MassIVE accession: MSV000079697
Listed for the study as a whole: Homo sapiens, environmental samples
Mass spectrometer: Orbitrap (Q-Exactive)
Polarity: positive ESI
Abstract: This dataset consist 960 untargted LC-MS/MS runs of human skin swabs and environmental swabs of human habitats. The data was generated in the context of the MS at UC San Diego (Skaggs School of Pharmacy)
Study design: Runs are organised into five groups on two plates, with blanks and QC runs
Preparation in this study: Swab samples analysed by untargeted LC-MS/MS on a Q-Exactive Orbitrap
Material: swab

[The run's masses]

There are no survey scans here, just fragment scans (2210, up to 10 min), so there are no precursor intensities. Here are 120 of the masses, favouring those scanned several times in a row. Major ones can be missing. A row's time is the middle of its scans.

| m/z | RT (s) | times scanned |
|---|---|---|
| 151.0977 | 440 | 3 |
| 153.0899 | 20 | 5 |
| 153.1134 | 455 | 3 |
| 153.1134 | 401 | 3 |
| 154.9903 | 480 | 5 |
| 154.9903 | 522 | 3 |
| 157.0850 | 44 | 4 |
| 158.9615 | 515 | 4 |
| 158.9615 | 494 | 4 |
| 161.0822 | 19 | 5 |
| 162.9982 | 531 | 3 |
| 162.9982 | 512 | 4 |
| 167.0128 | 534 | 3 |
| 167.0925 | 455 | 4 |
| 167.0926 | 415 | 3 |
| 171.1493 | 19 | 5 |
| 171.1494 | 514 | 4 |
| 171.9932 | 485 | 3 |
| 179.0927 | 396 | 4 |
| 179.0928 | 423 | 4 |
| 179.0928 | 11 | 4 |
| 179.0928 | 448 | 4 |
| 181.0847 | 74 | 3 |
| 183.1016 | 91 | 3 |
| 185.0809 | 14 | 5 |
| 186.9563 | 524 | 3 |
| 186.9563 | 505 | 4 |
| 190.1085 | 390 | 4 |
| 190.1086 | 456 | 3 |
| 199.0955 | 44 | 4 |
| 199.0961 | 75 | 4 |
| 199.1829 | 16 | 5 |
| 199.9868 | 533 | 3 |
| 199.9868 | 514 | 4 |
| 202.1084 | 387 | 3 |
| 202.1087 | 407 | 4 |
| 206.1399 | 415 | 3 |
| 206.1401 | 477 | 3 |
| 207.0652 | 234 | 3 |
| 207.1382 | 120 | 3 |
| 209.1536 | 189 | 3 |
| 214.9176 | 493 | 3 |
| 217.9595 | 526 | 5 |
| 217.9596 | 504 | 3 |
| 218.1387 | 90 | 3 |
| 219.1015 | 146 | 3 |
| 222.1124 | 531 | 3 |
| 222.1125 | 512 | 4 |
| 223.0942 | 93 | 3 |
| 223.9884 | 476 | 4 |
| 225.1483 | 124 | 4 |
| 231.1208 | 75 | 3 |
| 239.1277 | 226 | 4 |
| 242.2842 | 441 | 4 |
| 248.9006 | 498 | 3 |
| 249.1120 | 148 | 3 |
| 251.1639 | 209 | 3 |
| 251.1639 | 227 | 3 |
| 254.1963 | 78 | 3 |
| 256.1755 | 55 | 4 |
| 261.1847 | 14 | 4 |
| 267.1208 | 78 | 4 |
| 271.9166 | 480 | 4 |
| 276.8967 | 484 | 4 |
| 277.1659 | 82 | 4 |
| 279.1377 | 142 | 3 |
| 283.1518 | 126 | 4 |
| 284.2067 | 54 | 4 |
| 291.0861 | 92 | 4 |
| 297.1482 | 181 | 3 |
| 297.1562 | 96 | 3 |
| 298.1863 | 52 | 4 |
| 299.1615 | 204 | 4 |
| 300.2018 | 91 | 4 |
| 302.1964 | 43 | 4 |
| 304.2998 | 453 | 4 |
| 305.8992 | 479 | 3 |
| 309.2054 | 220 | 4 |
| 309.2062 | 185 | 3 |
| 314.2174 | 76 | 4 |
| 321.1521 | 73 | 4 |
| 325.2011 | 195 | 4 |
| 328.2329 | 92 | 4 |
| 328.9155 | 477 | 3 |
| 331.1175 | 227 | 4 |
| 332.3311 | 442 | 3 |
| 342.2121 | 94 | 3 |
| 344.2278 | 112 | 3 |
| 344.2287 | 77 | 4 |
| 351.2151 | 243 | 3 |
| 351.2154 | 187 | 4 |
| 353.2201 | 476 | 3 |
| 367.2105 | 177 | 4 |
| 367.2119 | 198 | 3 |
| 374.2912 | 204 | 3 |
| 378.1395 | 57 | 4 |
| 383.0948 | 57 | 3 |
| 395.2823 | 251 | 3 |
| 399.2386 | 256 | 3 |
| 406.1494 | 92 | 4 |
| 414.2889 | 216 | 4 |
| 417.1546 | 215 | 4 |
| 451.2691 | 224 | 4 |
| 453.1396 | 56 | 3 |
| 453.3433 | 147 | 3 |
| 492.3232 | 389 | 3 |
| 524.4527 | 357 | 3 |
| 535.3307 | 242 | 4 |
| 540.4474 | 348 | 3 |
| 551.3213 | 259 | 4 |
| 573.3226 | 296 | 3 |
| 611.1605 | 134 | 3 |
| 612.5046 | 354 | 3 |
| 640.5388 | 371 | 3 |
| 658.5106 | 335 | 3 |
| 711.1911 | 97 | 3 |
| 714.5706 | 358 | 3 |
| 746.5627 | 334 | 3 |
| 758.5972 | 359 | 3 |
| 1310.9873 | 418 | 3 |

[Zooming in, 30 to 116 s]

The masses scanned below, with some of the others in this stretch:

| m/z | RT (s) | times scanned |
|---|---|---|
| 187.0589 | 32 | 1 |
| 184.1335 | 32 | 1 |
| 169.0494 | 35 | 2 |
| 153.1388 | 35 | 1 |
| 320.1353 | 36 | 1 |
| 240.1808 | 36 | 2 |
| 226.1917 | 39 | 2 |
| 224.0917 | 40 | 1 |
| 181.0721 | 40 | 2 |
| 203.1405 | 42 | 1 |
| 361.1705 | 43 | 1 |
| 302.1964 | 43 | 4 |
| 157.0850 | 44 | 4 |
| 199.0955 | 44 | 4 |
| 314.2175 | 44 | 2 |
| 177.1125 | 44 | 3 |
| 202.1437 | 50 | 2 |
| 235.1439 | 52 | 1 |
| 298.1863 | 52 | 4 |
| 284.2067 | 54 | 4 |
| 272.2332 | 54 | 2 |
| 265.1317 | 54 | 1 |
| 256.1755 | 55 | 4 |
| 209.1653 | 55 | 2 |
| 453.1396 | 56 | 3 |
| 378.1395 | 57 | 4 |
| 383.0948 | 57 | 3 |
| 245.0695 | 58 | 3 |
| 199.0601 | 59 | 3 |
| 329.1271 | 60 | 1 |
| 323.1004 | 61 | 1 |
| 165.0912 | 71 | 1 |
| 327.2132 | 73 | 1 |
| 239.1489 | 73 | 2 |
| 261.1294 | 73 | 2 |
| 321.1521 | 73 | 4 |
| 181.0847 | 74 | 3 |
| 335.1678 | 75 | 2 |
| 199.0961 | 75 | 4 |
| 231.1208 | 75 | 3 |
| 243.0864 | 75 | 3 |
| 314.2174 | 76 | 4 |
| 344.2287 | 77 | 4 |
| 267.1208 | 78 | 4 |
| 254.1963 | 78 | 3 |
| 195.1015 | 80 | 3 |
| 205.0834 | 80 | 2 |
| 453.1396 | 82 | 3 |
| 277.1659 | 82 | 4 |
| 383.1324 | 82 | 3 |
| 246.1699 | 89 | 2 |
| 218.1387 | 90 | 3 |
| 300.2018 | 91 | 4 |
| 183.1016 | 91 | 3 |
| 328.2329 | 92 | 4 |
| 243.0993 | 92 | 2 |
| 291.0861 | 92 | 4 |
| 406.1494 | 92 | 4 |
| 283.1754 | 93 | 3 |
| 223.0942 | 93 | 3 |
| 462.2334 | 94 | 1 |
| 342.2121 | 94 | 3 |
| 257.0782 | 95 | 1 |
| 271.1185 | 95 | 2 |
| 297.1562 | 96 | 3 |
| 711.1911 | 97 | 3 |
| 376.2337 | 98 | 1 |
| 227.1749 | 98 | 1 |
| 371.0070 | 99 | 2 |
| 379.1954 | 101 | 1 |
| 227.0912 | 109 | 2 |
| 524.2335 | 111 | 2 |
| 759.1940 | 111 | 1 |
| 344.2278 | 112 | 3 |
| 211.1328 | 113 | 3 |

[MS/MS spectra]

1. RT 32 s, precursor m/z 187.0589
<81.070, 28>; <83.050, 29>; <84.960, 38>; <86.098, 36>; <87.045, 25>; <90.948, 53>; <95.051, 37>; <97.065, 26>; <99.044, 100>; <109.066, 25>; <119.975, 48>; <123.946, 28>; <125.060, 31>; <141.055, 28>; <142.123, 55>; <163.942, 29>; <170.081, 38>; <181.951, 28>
Mass differences fit CH2O2 to 141.055. Small ions: 141.055 C7H9O3+, 125.060 C7H9O2+, 99.044 C5H7O2+, 97.065 C6H9O+, 87.045 C4H7O2+, 83.050 C5H7O+, 81.070 C6H9+. No formula scored well. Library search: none.

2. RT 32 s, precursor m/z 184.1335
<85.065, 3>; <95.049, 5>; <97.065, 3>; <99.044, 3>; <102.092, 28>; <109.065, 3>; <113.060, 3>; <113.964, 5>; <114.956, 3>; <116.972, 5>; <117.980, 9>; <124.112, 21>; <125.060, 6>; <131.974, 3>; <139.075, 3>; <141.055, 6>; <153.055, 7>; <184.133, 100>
Best ion formula, uncertain: C10H18NO2+. (p = 0.63).
Fragment ions: m/z 184.133 C10H18NO2+ precursor; m/z 139.075 C8H11O2+; m/z 125.060 C7H9O2+; m/z 124.112 C8H14N+; m/z 113.060 C6H9O2+; m/z 109.065 C7H9O+; m/z 102.092 C5H12NO+; m/z 99.044 C5H7O2+; m/z 97.065 C6H9O+; m/z 95.049 C6H7O+; m/z 85.065 C5H9O+

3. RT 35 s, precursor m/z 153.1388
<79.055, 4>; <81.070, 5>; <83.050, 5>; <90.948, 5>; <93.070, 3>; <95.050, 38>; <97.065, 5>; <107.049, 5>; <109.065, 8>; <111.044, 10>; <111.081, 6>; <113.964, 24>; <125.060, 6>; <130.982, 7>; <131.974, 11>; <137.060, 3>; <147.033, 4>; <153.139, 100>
Best ion formula, uncertain: C9H17N2+. Another ion of the same compound would help confirm this.

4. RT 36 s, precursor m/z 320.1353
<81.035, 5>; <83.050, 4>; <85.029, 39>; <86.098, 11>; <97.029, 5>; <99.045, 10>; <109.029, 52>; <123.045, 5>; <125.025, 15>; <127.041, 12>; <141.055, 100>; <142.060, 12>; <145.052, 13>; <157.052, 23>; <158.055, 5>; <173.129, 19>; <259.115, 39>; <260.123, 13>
Best ion formula, uncertain: C13H22NO8+. A better scan would help confirm this. (p = 0.51).
Fragment ions: m/z 157.052 C10H7NO+•; m/z 141.055 C7H9O3+; m/z 123.045 C7H7O2+; m/z 109.029 C6H5O2+; m/z 85.029 C4H5O2+

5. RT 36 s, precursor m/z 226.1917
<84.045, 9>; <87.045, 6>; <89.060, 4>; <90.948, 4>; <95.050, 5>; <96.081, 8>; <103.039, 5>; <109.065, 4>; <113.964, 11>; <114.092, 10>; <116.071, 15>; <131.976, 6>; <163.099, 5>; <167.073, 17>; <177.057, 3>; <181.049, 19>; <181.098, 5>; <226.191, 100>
Best ion formula, uncertain: C12H24N3O+. A better scan would help confirm this.

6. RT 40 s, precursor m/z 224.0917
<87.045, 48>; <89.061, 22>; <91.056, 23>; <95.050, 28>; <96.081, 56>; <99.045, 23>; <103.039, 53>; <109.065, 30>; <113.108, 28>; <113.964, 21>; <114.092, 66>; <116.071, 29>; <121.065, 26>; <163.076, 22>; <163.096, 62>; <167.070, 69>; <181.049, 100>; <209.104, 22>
C11H14NO4+; most likely C11H13NO4 as [M+H]+. No structure assigned.

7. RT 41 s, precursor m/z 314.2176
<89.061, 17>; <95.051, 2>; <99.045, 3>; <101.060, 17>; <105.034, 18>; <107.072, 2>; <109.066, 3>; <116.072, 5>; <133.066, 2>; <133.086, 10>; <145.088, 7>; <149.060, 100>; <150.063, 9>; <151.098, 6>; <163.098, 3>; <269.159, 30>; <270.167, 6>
Best ion formula, uncertain: C13H32NO7+. (p = 0.70).
Fragment ions: m/z 269.159 C11H25O7+; m/z 149.060 C9H9O2+; m/z 133.086 C6H13O3+; m/z 105.034 C7H5O+; m/z 101.060 C5H9O2+

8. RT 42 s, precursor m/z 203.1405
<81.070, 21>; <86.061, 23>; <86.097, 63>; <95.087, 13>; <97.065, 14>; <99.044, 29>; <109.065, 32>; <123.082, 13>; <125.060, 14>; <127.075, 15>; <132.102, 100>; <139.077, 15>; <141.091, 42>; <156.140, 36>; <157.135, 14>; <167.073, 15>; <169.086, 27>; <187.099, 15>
Mass differences fit CH2O2 to 157.135. Small ions: 141.091 C8H13O2+, 132.102 C6H14NO2+, 127.075 C7H11O2+, 109.065 C7H9O+, 99.044 C5H7O2+, 97.065 C6H9O+, 86.097 C5H12N+, 86.061 C4H8NO+, 81.070 C6H9+. Often a marker: 86.097 (leucine or isoleucine immonium); isomers are possible. No formula scored well. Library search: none.

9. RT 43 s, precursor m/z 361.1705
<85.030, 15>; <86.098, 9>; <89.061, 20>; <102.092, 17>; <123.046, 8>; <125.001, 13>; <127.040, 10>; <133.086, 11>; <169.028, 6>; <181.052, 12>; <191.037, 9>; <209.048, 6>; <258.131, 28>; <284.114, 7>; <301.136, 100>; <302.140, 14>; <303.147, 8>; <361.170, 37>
Small ions: 133.086 C6H13O3+, 102.092 C5H12NO+. No formula scored well. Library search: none.

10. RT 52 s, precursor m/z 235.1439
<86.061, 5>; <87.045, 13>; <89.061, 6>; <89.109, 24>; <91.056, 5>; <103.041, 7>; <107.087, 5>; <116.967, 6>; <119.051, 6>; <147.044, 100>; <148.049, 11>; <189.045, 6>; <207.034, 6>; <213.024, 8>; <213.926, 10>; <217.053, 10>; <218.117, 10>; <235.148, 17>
Tentatively Coumaroyl putrescin, NCCCCNC(=O)C=Cc1ccc(O)cc1 or a related isomer (C13H18N2O2, [M+H]+). (p = 0.58).
Fragment ions: m/z 218.117 C13H16NO2+; m/z 147.044 C9H7O2+
Ranked candidates for C13H18N2O2 [M+H]+: 0.42 Coumaroyl putrescin, NCCCCNC(=O)C=Cc1ccc(O)cc1; 0.03 CNCCCNC(=O)C=Cc1ccc(O)cc1 (in silico); 0.55 not listed

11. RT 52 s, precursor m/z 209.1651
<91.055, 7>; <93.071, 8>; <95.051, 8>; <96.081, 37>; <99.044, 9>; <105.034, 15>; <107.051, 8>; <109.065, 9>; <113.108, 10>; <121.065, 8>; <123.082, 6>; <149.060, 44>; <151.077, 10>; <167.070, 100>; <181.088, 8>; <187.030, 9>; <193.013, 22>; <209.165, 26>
Best ion formula, uncertain: C12H21N2O+. A better scan would help confirm this. Much of the strong signal is not assigned to this ion.

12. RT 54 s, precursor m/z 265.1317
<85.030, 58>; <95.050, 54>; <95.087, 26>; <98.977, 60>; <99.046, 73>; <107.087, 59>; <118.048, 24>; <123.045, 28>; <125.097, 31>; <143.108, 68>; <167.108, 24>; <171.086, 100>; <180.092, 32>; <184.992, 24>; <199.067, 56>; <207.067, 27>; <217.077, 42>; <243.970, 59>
No formula scored well. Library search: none.

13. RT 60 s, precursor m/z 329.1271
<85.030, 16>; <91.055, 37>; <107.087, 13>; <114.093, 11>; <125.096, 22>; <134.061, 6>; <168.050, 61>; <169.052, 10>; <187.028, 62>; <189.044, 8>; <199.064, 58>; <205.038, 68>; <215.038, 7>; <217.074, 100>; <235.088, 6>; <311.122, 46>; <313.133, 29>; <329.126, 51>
Small ions: 125.096 C8H13O+, 91.055 C7H7+. Often a marker: 91.055 (benzyl or tropylium); isomers are possible. No formula scored well. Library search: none.

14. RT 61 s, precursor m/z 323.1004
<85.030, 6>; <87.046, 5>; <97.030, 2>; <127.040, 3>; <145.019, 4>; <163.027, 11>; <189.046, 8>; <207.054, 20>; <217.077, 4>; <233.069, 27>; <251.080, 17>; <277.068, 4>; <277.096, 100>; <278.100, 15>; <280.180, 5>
Likely metal adduct ion. (p = 0.51)

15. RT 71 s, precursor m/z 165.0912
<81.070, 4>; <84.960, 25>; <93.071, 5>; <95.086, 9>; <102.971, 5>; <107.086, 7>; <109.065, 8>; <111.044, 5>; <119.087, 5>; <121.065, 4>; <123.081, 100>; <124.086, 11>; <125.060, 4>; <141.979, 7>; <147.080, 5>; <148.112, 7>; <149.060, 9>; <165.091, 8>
C10H13O2+; most likely C10H12O2 as [M+H]+. No structure assigned. (p = 0.83).
Fragment ions: m/z 165.091 C10H13O2+ precursor; m/z 149.060 C9H9O2+; m/z 147.080 C10H11O+; m/z 125.060 C7H9O2+; m/z 123.081 C8H11O+; m/z 121.065 C8H9O+; m/z 111.044 C6H7O2+; m/z 109.065 C7H9O+; m/z 107.086 C8H11+; m/z 95.086 C7H11+; m/z 81.070 C6H9+

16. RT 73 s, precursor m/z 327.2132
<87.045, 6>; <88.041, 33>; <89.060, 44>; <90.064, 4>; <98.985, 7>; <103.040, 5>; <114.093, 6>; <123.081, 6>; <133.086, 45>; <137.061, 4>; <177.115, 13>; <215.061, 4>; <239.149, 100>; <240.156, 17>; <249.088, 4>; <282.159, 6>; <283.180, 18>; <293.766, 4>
Small ions: 133.086 C6H13O3+, 89.060 C4H9O2+. Often a marker: 133.086 (polyethylene glycol unit), 89.060 (polyethylene glycol unit); isomers are possible. No formula scored well. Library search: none.

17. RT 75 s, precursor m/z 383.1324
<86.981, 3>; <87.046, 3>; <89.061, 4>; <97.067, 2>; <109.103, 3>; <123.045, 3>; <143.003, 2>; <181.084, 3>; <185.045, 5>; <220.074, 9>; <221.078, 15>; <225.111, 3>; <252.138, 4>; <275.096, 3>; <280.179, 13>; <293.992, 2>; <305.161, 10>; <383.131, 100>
Best ion formula, uncertain: C16H24NaO9+. A better scan would help confirm this.

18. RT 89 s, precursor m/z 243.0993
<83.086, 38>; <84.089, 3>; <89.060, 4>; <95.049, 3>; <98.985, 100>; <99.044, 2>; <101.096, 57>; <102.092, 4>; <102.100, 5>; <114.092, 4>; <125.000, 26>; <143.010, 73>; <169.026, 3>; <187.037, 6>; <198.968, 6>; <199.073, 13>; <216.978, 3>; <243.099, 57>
Tentatively 2-butoxyethyl 2-hydroxyethyl hydrogen phosphate, CCCCOCCOP(=O)(O)OCCO (C8H19O6P, [M+H]+). (p = 0.63).
Fragment ions: m/z 243.099 C8H20O6P+ precursor; m/z 199.073 C6H16O5P+; m/z 187.037 C4H12O6P+; m/z 143.010 C2H8O5P+; m/z 125.000 C2H6O4P+; m/z 101.096 C6H13O+; m/z 98.985 H4O4P+; m/z 83.086 C6H11+
Ranked candidates for C8H19O6P [M+H]+: 0.63 2-butoxyethyl 2-hydroxyethyl hydrogen phosphate, CCCCOCCOP(=O)(O)OCCO; 0.37 not listed

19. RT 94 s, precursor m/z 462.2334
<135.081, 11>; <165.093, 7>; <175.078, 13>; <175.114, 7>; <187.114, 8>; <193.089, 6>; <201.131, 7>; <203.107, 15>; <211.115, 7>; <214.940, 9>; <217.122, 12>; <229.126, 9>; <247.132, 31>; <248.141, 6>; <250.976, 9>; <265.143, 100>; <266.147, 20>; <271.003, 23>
C21H36NO10+; most likely C21H32O10 as [M+NH4]+. No structure assigned. A better scan would help confirm this. (p = 0.90).
Fragment ions: m/z 265.143 C15H21O4+; m/z 247.132 C15H19O3+; m/z 217.122 C14H17O2+; m/z 203.107 C13H15O2+; m/z 135.081 C9H11O+
Ranked candidates for C21H32O10 [M+NH4]+: 0.40 dihydrophaseic acid 4-O-glucoside, CC(C=CC1(O)C2(C)COC1(C)CC(OC1OC(CO)C(O)C(O)C1O)C2)=CC(=O)O; 0.10 CC1C2(OC3OC(CO)C(O)C(O)C3O)CC34CC(=O)OC3(CC(O)C4C)C1(C)CO2; 0.50 not listed

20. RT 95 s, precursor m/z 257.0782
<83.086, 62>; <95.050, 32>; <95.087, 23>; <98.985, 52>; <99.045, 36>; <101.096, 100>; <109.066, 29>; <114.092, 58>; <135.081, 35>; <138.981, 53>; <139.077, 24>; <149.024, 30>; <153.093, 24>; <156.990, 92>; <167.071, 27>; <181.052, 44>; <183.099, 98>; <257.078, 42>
Best ion formula, uncertain: C13H14NaO4+. Another ion of the same compound would help confirm this.

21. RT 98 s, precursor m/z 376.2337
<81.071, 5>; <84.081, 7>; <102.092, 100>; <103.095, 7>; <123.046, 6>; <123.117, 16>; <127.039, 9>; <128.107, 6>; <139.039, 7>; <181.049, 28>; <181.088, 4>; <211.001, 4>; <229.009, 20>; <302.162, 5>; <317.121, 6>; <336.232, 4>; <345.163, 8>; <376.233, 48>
Small ions: 139.039 C7H7O3+, 128.107 C7H14NO+, 127.039 C6H7O3+, 123.117 C9H15+, 102.092 C5H12NO+, 84.081 C5H10N+. Candidate ion formulas, none certain: C18H34NO7+ 0.46. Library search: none.

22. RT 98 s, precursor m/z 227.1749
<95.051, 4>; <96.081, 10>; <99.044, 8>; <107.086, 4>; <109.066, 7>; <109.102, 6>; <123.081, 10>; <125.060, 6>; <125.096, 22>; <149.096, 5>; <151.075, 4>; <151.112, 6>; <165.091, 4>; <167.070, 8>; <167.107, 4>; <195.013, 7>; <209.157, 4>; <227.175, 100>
Best ion formula, uncertain: C12H23N2O2+. (p = 0.80).
Fragment ions: m/z 227.175 C12H23N2O2+ precursor; m/z 167.107 C10H15O2+; m/z 151.112 C10H15O+; m/z 149.096 C10H13O+; m/z 125.096 C8H13O+; m/z 125.060 C7H9O2+; m/z 123.081 C8H11O+; m/z 109.102 C8H13+; m/z 107.086 C8H11+; m/z 99.044 C5H7O2+; m/z 96.081 C6H10N+

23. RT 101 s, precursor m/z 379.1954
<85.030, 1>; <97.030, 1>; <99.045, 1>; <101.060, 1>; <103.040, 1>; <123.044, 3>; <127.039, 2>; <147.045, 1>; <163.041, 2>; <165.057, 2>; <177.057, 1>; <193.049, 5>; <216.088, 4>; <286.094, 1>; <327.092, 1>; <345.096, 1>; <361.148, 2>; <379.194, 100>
Best ion formula, uncertain: C15H32NaO9+. Another ion of the same compound would help confirm this.

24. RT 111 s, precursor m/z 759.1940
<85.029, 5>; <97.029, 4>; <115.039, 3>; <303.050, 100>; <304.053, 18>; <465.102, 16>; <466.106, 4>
C32H39O21+; most likely C32H38O21 as [M+H]+. No structure assigned. (p = 1.00).
Fragment ions: m/z 465.102 C21H21O12+; m/z 303.050 C15H11O7+; m/z 85.029 C4H5O2+
Ranked candidates for C32H38O21 [M+H]+: 0.07 O=c1c(OC2OC(CO)C(O)C(O)C2OC2OCC(O)C(OC3OC(CO)C(O)C(O)C3O)C2O)c(-c2ccc(O)c(O)c2)oc2cc(O)cc(O)c12; 0.04 O=c1c(OC2OC(CO)C(O)C(O)C2OC2OCC(O)C(O)C2O)c(-c2ccc(O)c(O)c2)oc2cc(OC3OC(CO)C(O)C(O)C3O)cc(O)c12; 0.89 not listed

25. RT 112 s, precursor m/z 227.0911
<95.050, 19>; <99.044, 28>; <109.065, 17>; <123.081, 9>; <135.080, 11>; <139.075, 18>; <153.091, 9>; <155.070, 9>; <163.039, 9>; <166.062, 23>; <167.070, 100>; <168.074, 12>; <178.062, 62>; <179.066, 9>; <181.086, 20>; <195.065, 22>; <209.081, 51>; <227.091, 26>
Ion formula C11H15O5+; adduct and structure open. Possibly formed in the source. (p = 1.00).
Fragment ions: m/z 227.091 C11H15O5+ precursor; m/z 209.081 C11H13O4+; m/z 195.065 C10H11O4+; m/z 181.086 C10H13O3+; m/z 178.062 C10H10O3+•; m/z 167.070 C9H11O3+; m/z 166.062 C9H10O3+•; m/z 163.039 C9H7O3+; m/z 155.070 C8H11O3+; m/z 153.091 C9H13O2+; m/z 139.075 C8H11O2+; m/z 135.080 C9H11O+; m/z 123.081 C8H11O+; m/z 109.065 C7H9O+; m/z 99.044 C5H7O2+; m/z 95.050 C6H7O+

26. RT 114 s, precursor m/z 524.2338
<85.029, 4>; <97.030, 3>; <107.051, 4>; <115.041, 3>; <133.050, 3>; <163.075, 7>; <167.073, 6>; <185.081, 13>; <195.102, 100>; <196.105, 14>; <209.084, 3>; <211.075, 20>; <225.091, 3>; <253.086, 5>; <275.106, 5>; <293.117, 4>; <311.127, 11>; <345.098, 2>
C22H38NO13+; most likely C22H34O13 as [M+NH4]+. No structure assigned. (p = 0.96).
Fragment ions: m/z 275.106 C19H15O2+; m/z 253.086 C16H13O3+; m/z 211.075 C14H11O2+; m/z 195.102 C11H15O3+; m/z 185.081 C9H13O4+; m/z 163.075 C10H11O2+; m/z 85.029 C4H5O2+

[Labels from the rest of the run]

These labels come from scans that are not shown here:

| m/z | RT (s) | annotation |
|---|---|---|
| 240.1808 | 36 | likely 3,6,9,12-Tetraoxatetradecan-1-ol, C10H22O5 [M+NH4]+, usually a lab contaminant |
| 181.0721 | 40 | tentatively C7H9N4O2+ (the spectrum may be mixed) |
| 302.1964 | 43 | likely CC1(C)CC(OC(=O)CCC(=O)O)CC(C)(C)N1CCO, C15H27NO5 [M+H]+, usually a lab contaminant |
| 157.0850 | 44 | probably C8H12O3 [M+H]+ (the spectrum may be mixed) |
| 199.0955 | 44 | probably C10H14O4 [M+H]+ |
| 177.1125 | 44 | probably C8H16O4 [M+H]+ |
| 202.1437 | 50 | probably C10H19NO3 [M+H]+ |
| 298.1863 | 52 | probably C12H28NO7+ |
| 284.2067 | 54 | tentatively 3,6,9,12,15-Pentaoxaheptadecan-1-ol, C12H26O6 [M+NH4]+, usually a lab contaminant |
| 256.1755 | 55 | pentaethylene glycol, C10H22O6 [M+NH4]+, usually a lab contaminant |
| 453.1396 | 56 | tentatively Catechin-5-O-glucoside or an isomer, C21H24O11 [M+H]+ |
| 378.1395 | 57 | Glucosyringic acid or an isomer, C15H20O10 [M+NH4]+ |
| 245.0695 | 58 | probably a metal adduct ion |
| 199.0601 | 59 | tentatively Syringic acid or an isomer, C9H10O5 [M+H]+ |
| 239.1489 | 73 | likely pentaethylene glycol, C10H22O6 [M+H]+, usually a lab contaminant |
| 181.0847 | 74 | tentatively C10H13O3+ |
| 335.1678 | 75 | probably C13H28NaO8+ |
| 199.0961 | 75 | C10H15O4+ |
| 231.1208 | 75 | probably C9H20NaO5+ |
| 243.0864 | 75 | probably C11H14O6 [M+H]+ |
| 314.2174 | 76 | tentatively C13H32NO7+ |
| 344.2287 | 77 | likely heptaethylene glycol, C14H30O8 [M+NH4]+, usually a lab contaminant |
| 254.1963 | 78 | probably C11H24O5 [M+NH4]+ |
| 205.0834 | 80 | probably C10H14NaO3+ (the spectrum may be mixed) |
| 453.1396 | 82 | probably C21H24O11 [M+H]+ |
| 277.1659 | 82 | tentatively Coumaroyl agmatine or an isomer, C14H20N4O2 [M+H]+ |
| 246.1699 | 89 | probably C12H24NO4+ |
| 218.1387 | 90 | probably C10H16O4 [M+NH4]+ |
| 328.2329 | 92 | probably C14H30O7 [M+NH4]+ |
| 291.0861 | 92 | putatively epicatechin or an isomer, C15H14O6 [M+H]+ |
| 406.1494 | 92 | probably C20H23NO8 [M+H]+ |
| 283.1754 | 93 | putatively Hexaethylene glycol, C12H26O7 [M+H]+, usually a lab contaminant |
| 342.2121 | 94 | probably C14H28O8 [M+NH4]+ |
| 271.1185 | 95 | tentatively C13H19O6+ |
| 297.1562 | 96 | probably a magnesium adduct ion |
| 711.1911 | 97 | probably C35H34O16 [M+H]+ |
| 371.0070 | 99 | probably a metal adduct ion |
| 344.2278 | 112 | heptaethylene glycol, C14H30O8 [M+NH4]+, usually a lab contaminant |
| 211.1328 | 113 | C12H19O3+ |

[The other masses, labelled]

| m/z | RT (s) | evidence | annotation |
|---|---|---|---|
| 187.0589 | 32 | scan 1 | unassigned |
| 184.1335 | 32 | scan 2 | tentatively C10H18NO2+ |
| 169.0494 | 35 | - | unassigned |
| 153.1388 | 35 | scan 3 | tentatively C9H17N2+ |
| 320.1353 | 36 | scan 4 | tentatively C13H22NO8+ |
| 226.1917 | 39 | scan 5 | tentatively C12H24N3O+ |
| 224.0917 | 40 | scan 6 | probably C11H13NO4 [M+H]+ |
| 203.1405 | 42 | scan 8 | unassigned |
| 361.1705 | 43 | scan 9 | unassigned |
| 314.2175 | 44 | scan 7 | tentatively C13H32NO7+ |
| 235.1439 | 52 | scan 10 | tentatively Coumaroyl putrescin or an isomer, C13H18N2O2 [M+H]+ |
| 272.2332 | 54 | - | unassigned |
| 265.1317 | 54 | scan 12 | unassigned |
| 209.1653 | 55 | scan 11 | tentatively C12H21N2O+ (the spectrum may be mixed) |
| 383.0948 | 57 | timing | probably [M+Na]+ of the molecule that gives 378.1395 (Glucosyringic acid or an isomer) |
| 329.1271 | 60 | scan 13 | unassigned |
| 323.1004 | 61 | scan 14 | probably a metal adduct ion |
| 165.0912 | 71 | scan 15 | probably C10H12O2 [M+H]+ |
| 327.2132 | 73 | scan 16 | unassigned |
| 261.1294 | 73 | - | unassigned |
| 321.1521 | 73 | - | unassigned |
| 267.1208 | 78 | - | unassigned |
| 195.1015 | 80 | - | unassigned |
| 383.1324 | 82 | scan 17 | tentatively C16H24NaO9+ |
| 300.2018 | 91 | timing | probably [M+NH4]+ of the molecule that gives 283.1754 (putatively Hexaethylene glycol), usually a lab contaminant |
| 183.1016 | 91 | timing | probably [M+H-H2O]+ of the molecule that gives 218.1387 (C10H16O4) |
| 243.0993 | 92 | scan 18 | tentatively 2-butoxyethyl 2-hydroxyethyl hydrogen phosphate, C8H19O6P [M+H]+, usually a lab contaminant |
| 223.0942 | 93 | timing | probably [M+Na]+ of the molecule that gives 218.1387 (C10H16O4) |
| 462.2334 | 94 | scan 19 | probably C21H32O10 [M+NH4]+ |
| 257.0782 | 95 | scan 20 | tentatively C13H14NaO4+ |
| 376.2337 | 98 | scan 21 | unassigned |
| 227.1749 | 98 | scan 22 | tentatively C12H23N2O2+ |
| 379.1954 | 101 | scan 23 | tentatively C15H32NaO9+ |
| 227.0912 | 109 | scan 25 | C11H15O5+ |
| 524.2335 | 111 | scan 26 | probably C22H34O13 [M+NH4]+ |
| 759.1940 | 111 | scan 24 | probably C32H38O21 [M+H]+ |

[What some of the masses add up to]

- At 57 s, 2 masses probably come from one molecule, Glucosyringic acid or an isomer (C15H20O10): 378.1395 [M+NH4]+ and 383.0948 [M+Na]+.
- At 90 s, 3 masses probably come from one molecule, C10H16O4: 218.1387 [M+NH4]+, 223.0942 [M+Na]+ and 183.1016 [M+H-H2O]+.
- At 93 s, 2 masses probably come from one molecule, putatively Hexaethylene glycol (C12H26O7), usually a lab contaminant: 283.1754 [M+H]+ and 300.2018 [M+NH4]+.